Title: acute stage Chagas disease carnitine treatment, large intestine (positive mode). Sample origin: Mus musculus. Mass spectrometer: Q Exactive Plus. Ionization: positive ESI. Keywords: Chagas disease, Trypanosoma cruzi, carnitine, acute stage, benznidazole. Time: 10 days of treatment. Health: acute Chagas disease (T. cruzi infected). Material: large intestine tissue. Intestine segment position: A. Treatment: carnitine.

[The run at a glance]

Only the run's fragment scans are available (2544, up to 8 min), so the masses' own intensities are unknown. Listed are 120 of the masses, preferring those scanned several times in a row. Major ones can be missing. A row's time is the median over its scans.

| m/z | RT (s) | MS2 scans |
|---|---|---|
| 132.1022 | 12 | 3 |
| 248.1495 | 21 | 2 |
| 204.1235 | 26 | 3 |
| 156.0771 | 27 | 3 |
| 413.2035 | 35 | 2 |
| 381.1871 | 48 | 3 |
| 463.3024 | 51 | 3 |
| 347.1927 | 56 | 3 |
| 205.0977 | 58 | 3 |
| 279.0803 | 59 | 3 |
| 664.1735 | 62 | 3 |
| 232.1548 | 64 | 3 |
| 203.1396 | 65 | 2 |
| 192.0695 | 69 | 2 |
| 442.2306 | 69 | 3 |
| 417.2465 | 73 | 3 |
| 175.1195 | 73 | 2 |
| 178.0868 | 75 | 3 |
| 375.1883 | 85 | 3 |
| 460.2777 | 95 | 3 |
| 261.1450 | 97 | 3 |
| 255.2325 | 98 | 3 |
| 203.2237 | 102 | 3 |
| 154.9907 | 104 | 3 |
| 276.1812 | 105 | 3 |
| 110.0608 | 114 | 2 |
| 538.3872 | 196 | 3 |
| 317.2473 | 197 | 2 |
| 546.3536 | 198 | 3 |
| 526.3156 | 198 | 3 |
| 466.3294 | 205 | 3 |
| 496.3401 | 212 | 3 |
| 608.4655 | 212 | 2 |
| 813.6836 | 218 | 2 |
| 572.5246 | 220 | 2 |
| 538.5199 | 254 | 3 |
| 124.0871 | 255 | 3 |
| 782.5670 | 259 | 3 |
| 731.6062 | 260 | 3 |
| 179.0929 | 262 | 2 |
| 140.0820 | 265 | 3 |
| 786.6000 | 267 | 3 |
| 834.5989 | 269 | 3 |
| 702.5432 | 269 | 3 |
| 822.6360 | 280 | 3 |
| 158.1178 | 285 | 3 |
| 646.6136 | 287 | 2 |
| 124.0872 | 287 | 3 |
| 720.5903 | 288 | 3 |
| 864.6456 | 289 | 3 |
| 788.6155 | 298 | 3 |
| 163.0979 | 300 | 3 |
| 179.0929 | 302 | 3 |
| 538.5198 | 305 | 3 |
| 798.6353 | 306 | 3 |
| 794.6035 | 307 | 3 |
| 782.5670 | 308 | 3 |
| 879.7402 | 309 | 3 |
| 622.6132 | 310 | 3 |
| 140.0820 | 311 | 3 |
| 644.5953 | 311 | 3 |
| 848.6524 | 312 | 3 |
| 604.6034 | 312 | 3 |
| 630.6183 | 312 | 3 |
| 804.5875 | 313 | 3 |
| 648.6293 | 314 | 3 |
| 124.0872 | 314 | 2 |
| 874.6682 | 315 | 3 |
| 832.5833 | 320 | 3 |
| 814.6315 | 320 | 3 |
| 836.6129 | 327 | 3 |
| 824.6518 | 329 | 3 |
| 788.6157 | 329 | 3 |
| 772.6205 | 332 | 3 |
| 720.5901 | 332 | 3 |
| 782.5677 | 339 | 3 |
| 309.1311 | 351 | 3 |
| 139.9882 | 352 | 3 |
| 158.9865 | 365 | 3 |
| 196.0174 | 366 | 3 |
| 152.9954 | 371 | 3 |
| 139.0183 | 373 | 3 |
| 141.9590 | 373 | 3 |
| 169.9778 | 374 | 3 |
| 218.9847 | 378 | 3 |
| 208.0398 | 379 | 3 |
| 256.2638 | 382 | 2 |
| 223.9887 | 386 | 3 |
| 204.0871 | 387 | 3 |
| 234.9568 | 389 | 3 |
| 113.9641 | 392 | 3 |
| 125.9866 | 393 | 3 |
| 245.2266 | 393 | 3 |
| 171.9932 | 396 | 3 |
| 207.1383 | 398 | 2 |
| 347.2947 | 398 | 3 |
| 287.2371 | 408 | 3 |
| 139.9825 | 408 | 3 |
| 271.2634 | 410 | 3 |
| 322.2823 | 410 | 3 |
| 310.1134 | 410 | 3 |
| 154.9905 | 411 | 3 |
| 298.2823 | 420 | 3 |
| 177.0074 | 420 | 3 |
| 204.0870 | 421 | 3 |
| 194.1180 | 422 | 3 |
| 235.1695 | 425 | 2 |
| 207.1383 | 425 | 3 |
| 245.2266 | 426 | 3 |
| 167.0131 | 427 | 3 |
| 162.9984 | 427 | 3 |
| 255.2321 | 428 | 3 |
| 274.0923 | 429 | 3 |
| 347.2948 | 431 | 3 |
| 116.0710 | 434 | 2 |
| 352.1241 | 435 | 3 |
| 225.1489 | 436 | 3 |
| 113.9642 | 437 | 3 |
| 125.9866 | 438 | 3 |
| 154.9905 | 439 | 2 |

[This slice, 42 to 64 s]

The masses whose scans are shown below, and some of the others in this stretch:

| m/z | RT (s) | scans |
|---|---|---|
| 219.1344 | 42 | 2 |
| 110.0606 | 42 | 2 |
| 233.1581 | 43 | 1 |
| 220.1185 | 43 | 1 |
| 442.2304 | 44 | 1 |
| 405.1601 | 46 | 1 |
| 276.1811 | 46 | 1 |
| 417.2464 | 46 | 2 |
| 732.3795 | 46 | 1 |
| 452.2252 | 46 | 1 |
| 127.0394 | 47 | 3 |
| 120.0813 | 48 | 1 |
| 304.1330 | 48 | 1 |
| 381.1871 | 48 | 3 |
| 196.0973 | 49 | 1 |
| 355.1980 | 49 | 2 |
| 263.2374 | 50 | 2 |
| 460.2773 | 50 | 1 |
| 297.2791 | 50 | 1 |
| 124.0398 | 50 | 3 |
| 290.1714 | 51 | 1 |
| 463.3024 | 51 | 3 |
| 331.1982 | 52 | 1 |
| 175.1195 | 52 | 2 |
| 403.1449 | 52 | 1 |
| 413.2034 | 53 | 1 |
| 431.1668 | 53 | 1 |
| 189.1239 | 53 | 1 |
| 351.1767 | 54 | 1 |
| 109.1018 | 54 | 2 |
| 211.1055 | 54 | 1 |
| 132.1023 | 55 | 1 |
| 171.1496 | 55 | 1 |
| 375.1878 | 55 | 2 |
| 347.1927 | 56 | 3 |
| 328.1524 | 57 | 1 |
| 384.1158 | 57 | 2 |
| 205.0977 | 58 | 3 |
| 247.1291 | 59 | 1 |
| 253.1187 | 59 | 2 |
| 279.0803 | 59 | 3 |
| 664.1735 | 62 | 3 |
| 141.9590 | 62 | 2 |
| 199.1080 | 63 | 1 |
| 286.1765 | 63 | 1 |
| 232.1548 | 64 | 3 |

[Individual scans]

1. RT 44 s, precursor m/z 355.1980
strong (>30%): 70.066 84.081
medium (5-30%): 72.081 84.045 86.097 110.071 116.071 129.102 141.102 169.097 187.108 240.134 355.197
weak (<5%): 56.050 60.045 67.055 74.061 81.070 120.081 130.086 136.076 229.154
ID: Likely formula C16H26N4O5 ([M+H]+, ion C16H27N4O5+).
Fragment ions: 56.050 C3H6N+ | 60.045 C2H6NO+ | 70.066 C4H8N+ | 72.081 C4H10N+ | 81.070 C6H9+ | 84.045 C4H6NO+ | 84.081 C5H10N+ | 86.097 C5H12N+ | 110.071 C5H8N3+ | 116.071 C5H10NO2+ | 120.081 C8H10N+ | 129.102 C6H13N2O+ | 130.086 C6H12NO2+ | 136.076 C8H10NO+ | 141.102 C7H13N2O+ | 169.097 C8H13N2O2+ (loss of C8H14N2O3) | 187.108 C8H15N2O3+ (loss of C8H12N2O2) | 229.154 C11H21N2O3+ (loss of C5H6N2O2) | 240.134 C11H18N3O3+ (loss of C5H9NO2) | 355.197 precursor

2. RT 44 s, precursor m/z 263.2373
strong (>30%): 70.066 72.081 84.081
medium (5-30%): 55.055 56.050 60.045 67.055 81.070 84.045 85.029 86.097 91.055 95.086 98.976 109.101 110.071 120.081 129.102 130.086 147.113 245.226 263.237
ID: Low-mass fragments fit 109.101 C8H13+, 95.086 C7H11+, 91.055 C7H7+, 81.070 C6H9+, 67.055 C5H7+, 60.045 C2H6NO+, 56.050 C3H6N+, 55.055 C4H7+.

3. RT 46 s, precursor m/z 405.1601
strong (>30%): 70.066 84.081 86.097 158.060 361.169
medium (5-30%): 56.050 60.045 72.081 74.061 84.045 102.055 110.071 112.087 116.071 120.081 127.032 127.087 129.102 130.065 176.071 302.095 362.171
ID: Candidate ion formulas, none certain: C19H25N4O4S+, score 0.14. Low-mass fragments fit 130.065 C9H8N+, 120.081 C8H10N+, 116.071 C5H10NO2+, 102.055 C4H8NO2+, 86.097 C5H12N+, 84.081 C5H10N+, 84.045 C4H6NO+, 74.061 C3H8NO+, 72.081 C4H10N+, 70.066 C4H8N+, 60.045 C2H6NO+, 56.050 C3H6N+.

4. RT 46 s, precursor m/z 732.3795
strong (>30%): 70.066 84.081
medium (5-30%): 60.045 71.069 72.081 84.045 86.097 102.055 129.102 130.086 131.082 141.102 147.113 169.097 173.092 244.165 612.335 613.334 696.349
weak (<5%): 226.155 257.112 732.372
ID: Low-mass fragments fit 173.092 C7H13N2O3+, 147.113 C6H15N2O2+, 131.082 C5H11N2O2+, 102.055 C4H8NO2+, 86.097 C5H12N+, 84.081 C5H10N+, 84.045 C4H6NO+, 72.081 C4H10N+, 70.066 C4H8N+, 60.045 C2H6NO+.

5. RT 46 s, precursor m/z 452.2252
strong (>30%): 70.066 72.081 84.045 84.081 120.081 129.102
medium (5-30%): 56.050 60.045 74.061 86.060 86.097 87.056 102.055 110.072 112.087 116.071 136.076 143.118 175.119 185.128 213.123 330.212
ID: Low-mass fragments fit 120.081 C8H10N+, 116.071 C5H10NO2+, 102.055 C4H8NO2+, 87.056 C3H7N2O+, 86.097 C5H12N+, 86.060 C4H8NO+, 84.081 C5H10N+, 84.045 C4H6NO+, 74.061 C3H8NO+, 72.081 C4H10N+, 70.066 C4H8N+, 60.045 C2H6NO+, 56.050 C3H6N+.

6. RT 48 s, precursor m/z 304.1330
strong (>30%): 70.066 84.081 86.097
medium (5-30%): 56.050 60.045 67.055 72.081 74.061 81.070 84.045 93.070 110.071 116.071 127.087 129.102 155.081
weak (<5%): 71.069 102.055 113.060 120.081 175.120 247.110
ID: Candidate ion formulas, none certain: C12H22N3O4S+, score 0.50. If right, neutral C12H21N3O4S, [M+H]+. Assuming C12H22N3O4S+: peaks explained: 247.110 C10H19N2O3S+, 155.081 C7H11N2O2+, 129.102 C6H13N2O+, 127.087 C6H11N2O+, 120.081 C8H10N+, 116.071 C5H10NO2+, 110.071 C5H8N3+, 102.055 C4H8NO2+, 93.070 C7H9+, 86.097 C5H12N+, 84.081 C5H10N+, 84.045 C4H6NO+, 81.070 C6H9+, 74.061 C3H8NO+, 72.081 C4H10N+, 70.066 C4H8N+, 67.055 C5H7+, 60.045 C2H6NO+, 56.050 C3H6N+.

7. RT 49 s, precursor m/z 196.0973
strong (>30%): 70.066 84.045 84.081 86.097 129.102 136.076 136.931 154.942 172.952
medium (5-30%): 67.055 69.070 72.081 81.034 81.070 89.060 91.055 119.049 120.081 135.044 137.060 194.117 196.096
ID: Tentative composition C10H14NO3+. Another ion of the same compound would help confirm this.
Fragment ions: 67.055 C5H7+ (loss of C5H7NO3) | 69.070 C5H9+ (loss of C5H5NO3) | 70.066 C4H8N+ (loss of C6H6O3) | 72.081 C4H10N+ (loss of C6H4O3) | 81.034 C5H5O+ (loss of C5H9NO2) | 81.070 C6H9+ (loss of C4H5NO3) | 84.045 C4H6NO+ (loss of C6H8O2) | 84.081 C5H10N+ (loss of C5H4O3) | 89.060 C4H9O2+ (loss of C6H5NO) | 91.055 C7H7+ (loss of C3H7NO3) | 119.049 C8H7O+ (loss of C2H7NO2) | 120.081 C8H10N+ (loss of C2H4O3) | 135.044 C8H7O2+ (loss of C2H7NO) | 136.076 C8H10NO+ (loss of C2H4O2) | 137.060 C8H9O2+ (loss of C2H5NO) | 196.096 precursor

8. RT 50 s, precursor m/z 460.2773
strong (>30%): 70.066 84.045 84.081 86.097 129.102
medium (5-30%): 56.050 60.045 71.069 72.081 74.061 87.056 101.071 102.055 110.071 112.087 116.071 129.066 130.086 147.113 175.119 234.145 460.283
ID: Candidate ion formulas, none certain: C20H38N5O7+, score 0.09. Low-mass fragments fit 147.113 C6H15N2O2+, 129.066 C5H9N2O2+, 116.071 C5H10NO2+, 112.087 C5H10N3+, 110.071 C5H8N3+, 102.055 C4H8NO2+, 101.071 C4H9N2O+, 87.056 C3H7N2O+, 86.097 C5H12N+, 84.081 C5H10N+, 84.045 C4H6NO+, 74.061 C3H8NO+, 72.081 C4H10N+, 70.066 C4H8N+, 60.045 C2H6NO+, 56.050 C3H6N+.

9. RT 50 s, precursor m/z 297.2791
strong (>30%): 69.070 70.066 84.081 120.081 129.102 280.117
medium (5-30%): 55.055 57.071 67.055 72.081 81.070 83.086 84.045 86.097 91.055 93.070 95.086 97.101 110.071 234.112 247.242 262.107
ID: Low-mass fragments fit 97.101 C7H13+, 95.086 C7H11+, 93.070 C7H9+, 91.055 C7H7+, 86.097 C5H12N+, 84.081 C5H10N+, 84.045 C4H6NO+, 83.086 C6H11+, 81.070 C6H9+, 72.081 C4H10N+, 70.066 C4H8N+, 69.070 C5H9+, 67.055 C5H7+, 57.071 C4H9+, 55.055 C4H7+.

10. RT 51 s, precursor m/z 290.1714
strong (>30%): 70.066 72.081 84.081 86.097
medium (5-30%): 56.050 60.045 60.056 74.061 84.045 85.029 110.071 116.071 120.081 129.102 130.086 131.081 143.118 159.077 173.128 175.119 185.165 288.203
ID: Tentative composition C12H24N3O5+.
Fragment ions: 56.050 C3H6N+ | 60.045 C2H6NO+ | 70.066 C4H8N+ | 72.081 C4H10N+ | 74.061 C3H8NO+ | 84.045 C4H6NO+ | 84.081 C5H10N+ | 85.029 C4H5O2+ | 86.097 C5H12N+ | 110.071 C5H8N3+ (loss of C7H16O5) | 116.071 C5H10NO2+ (loss of C7H14N2O3) | 120.081 C8H10N+ | 129.102 C6H13N2O+ (loss of C6H11NO4) | 130.086 C6H12NO2+ (loss of C6H12N2O3) | 131.081 C5H11N2O2+ (loss of C7H13NO3) | 143.118 C7H15N2O+ (loss of C5H9NO4) | 159.077 C6H11N2O3+ (loss of C6H13NO2) | 173.128 C8H17N2O2+ (loss of C4H7NO3) | 185.165 C10H21N2O+ (loss of C2H3NO4)

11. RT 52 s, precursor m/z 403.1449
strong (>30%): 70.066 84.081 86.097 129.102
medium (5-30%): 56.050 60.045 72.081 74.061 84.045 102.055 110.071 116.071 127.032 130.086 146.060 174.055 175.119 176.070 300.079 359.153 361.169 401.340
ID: Low-mass fragments fit 116.071 C5H10NO2+, 102.055 C4H8NO2+, 86.097 C5H12N+, 84.081 C5H10N+, 84.045 C4H6NO+, 74.061 C3H8NO+, 72.081 C4H10N+, 70.066 C4H8N+, 60.045 C2H6NO+, 56.050 C3H6N+.

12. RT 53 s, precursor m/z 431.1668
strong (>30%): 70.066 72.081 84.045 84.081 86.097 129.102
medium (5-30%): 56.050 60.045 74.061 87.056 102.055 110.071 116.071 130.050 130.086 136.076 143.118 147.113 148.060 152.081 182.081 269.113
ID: Candidate ion formulas, none certain: C18H27N2O10+, score 0.33; C19H23N6O6+, score 0.08. Low-mass fragments fit 152.081 C7H10N3O+, 147.113 C6H15N2O2+, 130.050 C5H8NO3+, 116.071 C5H10NO2+, 102.055 C4H8NO2+, 87.056 C3H7N2O+, 86.097 C5H12N+, 84.081 C5H10N+, 84.045 C4H6NO+, 74.061 C3H8NO+, 72.081 C4H10N+, 70.066 C4H8N+, 60.045 C2H6NO+, 56.050 C3H6N+.

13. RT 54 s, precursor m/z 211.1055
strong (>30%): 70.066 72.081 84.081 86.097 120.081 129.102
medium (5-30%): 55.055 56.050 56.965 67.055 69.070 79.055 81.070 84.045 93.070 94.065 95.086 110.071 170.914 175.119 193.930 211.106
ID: Tentative composition C8H16N2NaO3+.
Fragment ions: 55.055 C4H7+ (loss of C4H9N2NaO3) | 56.050 C3H6N+ (loss of C5H10NNaO3) | 67.055 C5H7+ (loss of C3H9N2NaO3) | 69.070 C5H9+ (loss of C3H7N2NaO3) | 70.066 C4H8N+ (loss of C4H8NNaO3) | 72.081 C4H10N+ (loss of C4H6NNaO3) | 79.055 C6H7+ | 81.070 C6H9+ (loss of C2H7N2NaO3) | 84.045 C4H6NO+ (loss of C4H10NNaO2) | 84.081 C5H10N+ (loss of C3H6NNaO3) | 86.097 C5H12N+ (loss of C3H4NNaO3) | 93.070 C7H9+ | 94.065 C6H8N+ | 95.086 C7H11+ (loss of CH5N2NaO3) | 120.081 C8H10N+ | 129.102 C6H13N2O+ (loss of C2H3NaO2) | 211.106 precursor

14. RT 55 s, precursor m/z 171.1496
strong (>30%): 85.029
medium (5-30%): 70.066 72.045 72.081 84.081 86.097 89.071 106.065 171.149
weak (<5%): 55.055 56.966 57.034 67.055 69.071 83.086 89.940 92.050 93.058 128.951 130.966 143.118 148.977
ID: Tentative composition C9H19N2O+. This scan alone may not settle the call. Some main peaks are unassigned, so the spectrum may be mixed.

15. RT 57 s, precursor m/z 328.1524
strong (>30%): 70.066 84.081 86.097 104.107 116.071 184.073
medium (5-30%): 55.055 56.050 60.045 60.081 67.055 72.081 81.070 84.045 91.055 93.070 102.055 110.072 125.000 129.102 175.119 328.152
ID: Tentatively the lipid LPC 4:0 (C12H26NO7P, [M+H]+). This scan alone may not settle the call.
Fragment ions: 55.055 C4H7+ | 56.050 C3H6N+ | 60.045 C2H6NO+ | 60.081 C3H10N+ | 67.055 C5H7+ | 70.066 C4H8N+ | 72.081 C4H10N+ | 81.070 C6H9+ | 84.045 C4H6NO+ | 84.081 C5H10N+ | 86.097 C5H12N+ | 91.055 C7H7+ | 93.070 C7H9+ | 102.055 C4H8NO2+ | 104.107 C5H14NO+ | 116.071 C5H10NO2+ | 125.000 C2H6O4P+ | 184.073 C5H15NO4P+ (loss of C7H12O3) | 328.152 precursor

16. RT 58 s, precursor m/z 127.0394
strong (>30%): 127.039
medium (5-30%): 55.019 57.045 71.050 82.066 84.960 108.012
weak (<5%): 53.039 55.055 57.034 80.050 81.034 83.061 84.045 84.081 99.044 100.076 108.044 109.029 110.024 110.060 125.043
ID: Tentative composition C6H7O3+.

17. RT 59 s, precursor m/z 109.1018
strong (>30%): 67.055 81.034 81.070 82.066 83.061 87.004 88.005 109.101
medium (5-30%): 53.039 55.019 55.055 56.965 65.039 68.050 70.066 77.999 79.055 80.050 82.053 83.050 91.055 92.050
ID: Tentative composition C8H13+. This scan alone may not settle the call.

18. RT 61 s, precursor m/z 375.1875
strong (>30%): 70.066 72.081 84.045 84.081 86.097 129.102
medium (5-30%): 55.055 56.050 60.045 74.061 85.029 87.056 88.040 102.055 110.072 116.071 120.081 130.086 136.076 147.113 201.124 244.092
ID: Likely formula C15H26N4O7 ([M+H]+, ion C15H27N4O7+).
Fragment ions: 55.055 C4H7+ | 56.050 C3H6N+ | 60.045 C2H6NO+ | 70.066 C4H8N+ | 72.081 C4H10N+ | 74.061 C3H8NO+ | 84.045 C4H6NO+ | 84.081 C5H10N+ | 85.029 C4H5O2+ | 86.097 C5H12N+ | 87.056 C3H7N2O+ | 88.040 C3H6NO2+ | 102.055 C4H8NO2+ | 110.072 C5H8N3+ | 116.071 C5H10NO2+ | 120.081 C8H10N+ | 129.102 C6H13N2O+ | 130.086 C6H12NO2+ | 136.076 C8H10NO+ | 147.113 C6H15N2O2+ | 201.124 C9H17N2O3+ (loss of C6H10N2O4) | 244.092 C9H14N3O5+ (loss of C6H13NO2)
Candidates for C15H26N4O7 [M+H]+, with the chance of each: 0.07 Gln-Asp-Ile, CCC(C)C(NC(=O)C(CC(=O)O)NC(=O)C(N)CCC(N)=O)C(=O)O | 0.03 Asn-Glu-Ile, CCC(C)C(NC(=O)C(CCC(=O)O)NC(=O)C(N)CC(N)=O)C(=O)O | 0.90 something else

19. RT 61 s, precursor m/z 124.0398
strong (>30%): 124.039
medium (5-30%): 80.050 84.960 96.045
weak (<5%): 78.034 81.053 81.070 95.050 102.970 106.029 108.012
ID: Likely nicotinic acid, O=C(O)c1cccnc1 or a close isomer (C6H5NO2, [M+H]+). Class: Pyridines and derivatives.
Fragment ions: 78.034 C5H4N+ (loss of CH2O2) | 80.050 C5H6N+ (loss of CO2) | 96.045 C5H6NO+ (loss of CO) | 106.029 C6H4NO+ (loss of H2O) | 124.039 precursor
Candidates for C6H5NO2 [M+H]+, with the chance of each: 0.46 nicotinic acid, O=C(O)c1cccnc1 | 0.54 something else

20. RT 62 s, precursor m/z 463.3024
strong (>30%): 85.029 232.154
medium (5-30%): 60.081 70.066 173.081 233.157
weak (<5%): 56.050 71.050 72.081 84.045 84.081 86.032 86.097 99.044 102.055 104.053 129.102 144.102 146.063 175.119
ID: Ion formula C22H43N2O8+; adduct and structure open.
Fragment ions: 60.081 C3H10N+ | 70.066 C4H8N+ | 85.029 C4H5O2+ | 173.081 C8H13O4+ | 232.154 C11H22NO4+

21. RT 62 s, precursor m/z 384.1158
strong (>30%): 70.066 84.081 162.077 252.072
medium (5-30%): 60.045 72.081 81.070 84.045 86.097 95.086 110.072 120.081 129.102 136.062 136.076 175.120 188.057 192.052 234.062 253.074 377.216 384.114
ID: [M+H]+ of C14H17N5O8, probably S-N6-succinyladenosine, O=C(O)CC(Nc1ncnc2c1ncn2C1OC(CO)C(O)C1O)C(=O)O.
Fragment ions: 60.045 C2H6NO+ | 70.066 C4H8N+ | 72.081 C4H10N+ | 81.070 C6H9+ | 84.045 C4H6NO+ | 84.081 C5H10N+ | 86.097 C5H12N+ | 95.086 C7H11+ | 110.072 C5H8N3+ | 120.081 C8H10N+ | 129.102 C6H13N2O+ | 136.076 C8H10NO+ | 384.114 precursor
Candidates for C14H17N5O8 [M+H]+, with the chance of each: 0.86 S-N6-succinyladenosine, O=C(O)CC(Nc1ncnc2c1ncn2C1OC(CO)C(O)C1O)C(=O)O | 0.14 something else

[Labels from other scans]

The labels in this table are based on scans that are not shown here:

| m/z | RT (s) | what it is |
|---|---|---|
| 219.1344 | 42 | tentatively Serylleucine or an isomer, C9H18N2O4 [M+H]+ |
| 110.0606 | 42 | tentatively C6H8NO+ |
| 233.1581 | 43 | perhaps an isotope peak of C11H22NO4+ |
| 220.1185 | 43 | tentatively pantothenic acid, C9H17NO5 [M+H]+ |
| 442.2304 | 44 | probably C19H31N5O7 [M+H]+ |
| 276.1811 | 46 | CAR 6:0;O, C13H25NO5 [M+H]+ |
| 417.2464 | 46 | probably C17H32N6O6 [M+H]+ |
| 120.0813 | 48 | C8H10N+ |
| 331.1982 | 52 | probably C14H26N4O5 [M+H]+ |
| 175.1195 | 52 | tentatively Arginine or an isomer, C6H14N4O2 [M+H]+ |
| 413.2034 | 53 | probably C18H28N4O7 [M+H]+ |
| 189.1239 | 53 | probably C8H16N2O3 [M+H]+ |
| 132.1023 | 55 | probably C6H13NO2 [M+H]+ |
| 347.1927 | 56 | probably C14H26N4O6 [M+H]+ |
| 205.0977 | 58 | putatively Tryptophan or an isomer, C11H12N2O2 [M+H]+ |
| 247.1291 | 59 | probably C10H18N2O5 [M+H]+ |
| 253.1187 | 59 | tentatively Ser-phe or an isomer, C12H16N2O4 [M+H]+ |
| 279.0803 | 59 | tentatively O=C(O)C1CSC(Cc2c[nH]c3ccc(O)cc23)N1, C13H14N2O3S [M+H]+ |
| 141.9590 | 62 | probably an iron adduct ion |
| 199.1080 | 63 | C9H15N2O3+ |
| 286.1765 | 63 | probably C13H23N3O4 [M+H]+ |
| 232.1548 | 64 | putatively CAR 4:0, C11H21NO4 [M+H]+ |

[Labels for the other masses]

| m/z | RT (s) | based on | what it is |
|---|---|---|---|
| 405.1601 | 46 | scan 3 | unassigned |
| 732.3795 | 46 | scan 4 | unassigned |
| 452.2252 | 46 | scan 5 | unassigned |
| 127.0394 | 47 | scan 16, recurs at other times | tentatively C6H7O3+ (perhaps background, or a peak's tail) |
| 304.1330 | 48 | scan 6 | unassigned |
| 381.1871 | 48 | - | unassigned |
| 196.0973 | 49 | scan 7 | tentatively C10H14NO3+ |
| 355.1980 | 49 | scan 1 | probably C16H26N4O5 [M+H]+ |
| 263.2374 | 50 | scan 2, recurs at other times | unassigned (perhaps background, or a peak's tail) |
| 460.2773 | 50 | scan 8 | unassigned |
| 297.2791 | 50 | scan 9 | unassigned |
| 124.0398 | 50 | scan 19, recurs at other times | likely nicotinic acid or an isomer, C6H5NO2 [M+H]+ (perhaps background, or a peak's tail) |
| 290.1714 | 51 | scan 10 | tentatively C12H24N3O5+ |
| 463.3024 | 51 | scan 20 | C22H43N2O8+ |
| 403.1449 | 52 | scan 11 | unassigned |
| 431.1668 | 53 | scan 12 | unassigned |
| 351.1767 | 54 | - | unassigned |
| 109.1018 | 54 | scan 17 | tentatively C8H13+ |
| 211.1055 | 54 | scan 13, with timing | probably [M+Na]+ of the molecule that gives 189.1239 (C8H16N2O3) |
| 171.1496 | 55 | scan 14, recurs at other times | tentatively C9H19N2O+ (the spectrum may be mixed) (perhaps background, or a peak's tail) |
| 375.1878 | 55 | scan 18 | probably C15H26N4O7 [M+H]+ |
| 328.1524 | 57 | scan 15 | tentatively LPC 4:0, C12H26NO7P [M+H]+ |
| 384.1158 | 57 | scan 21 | likely S-N6-succinyladenosine, C14H17N5O8 [M+H]+ |
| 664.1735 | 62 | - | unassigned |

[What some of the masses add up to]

- At 53 s, 2 masses probably come from one molecule, C8H16N2O3: 189.1239 [M+H]+ and 211.1055 [M+Na]+.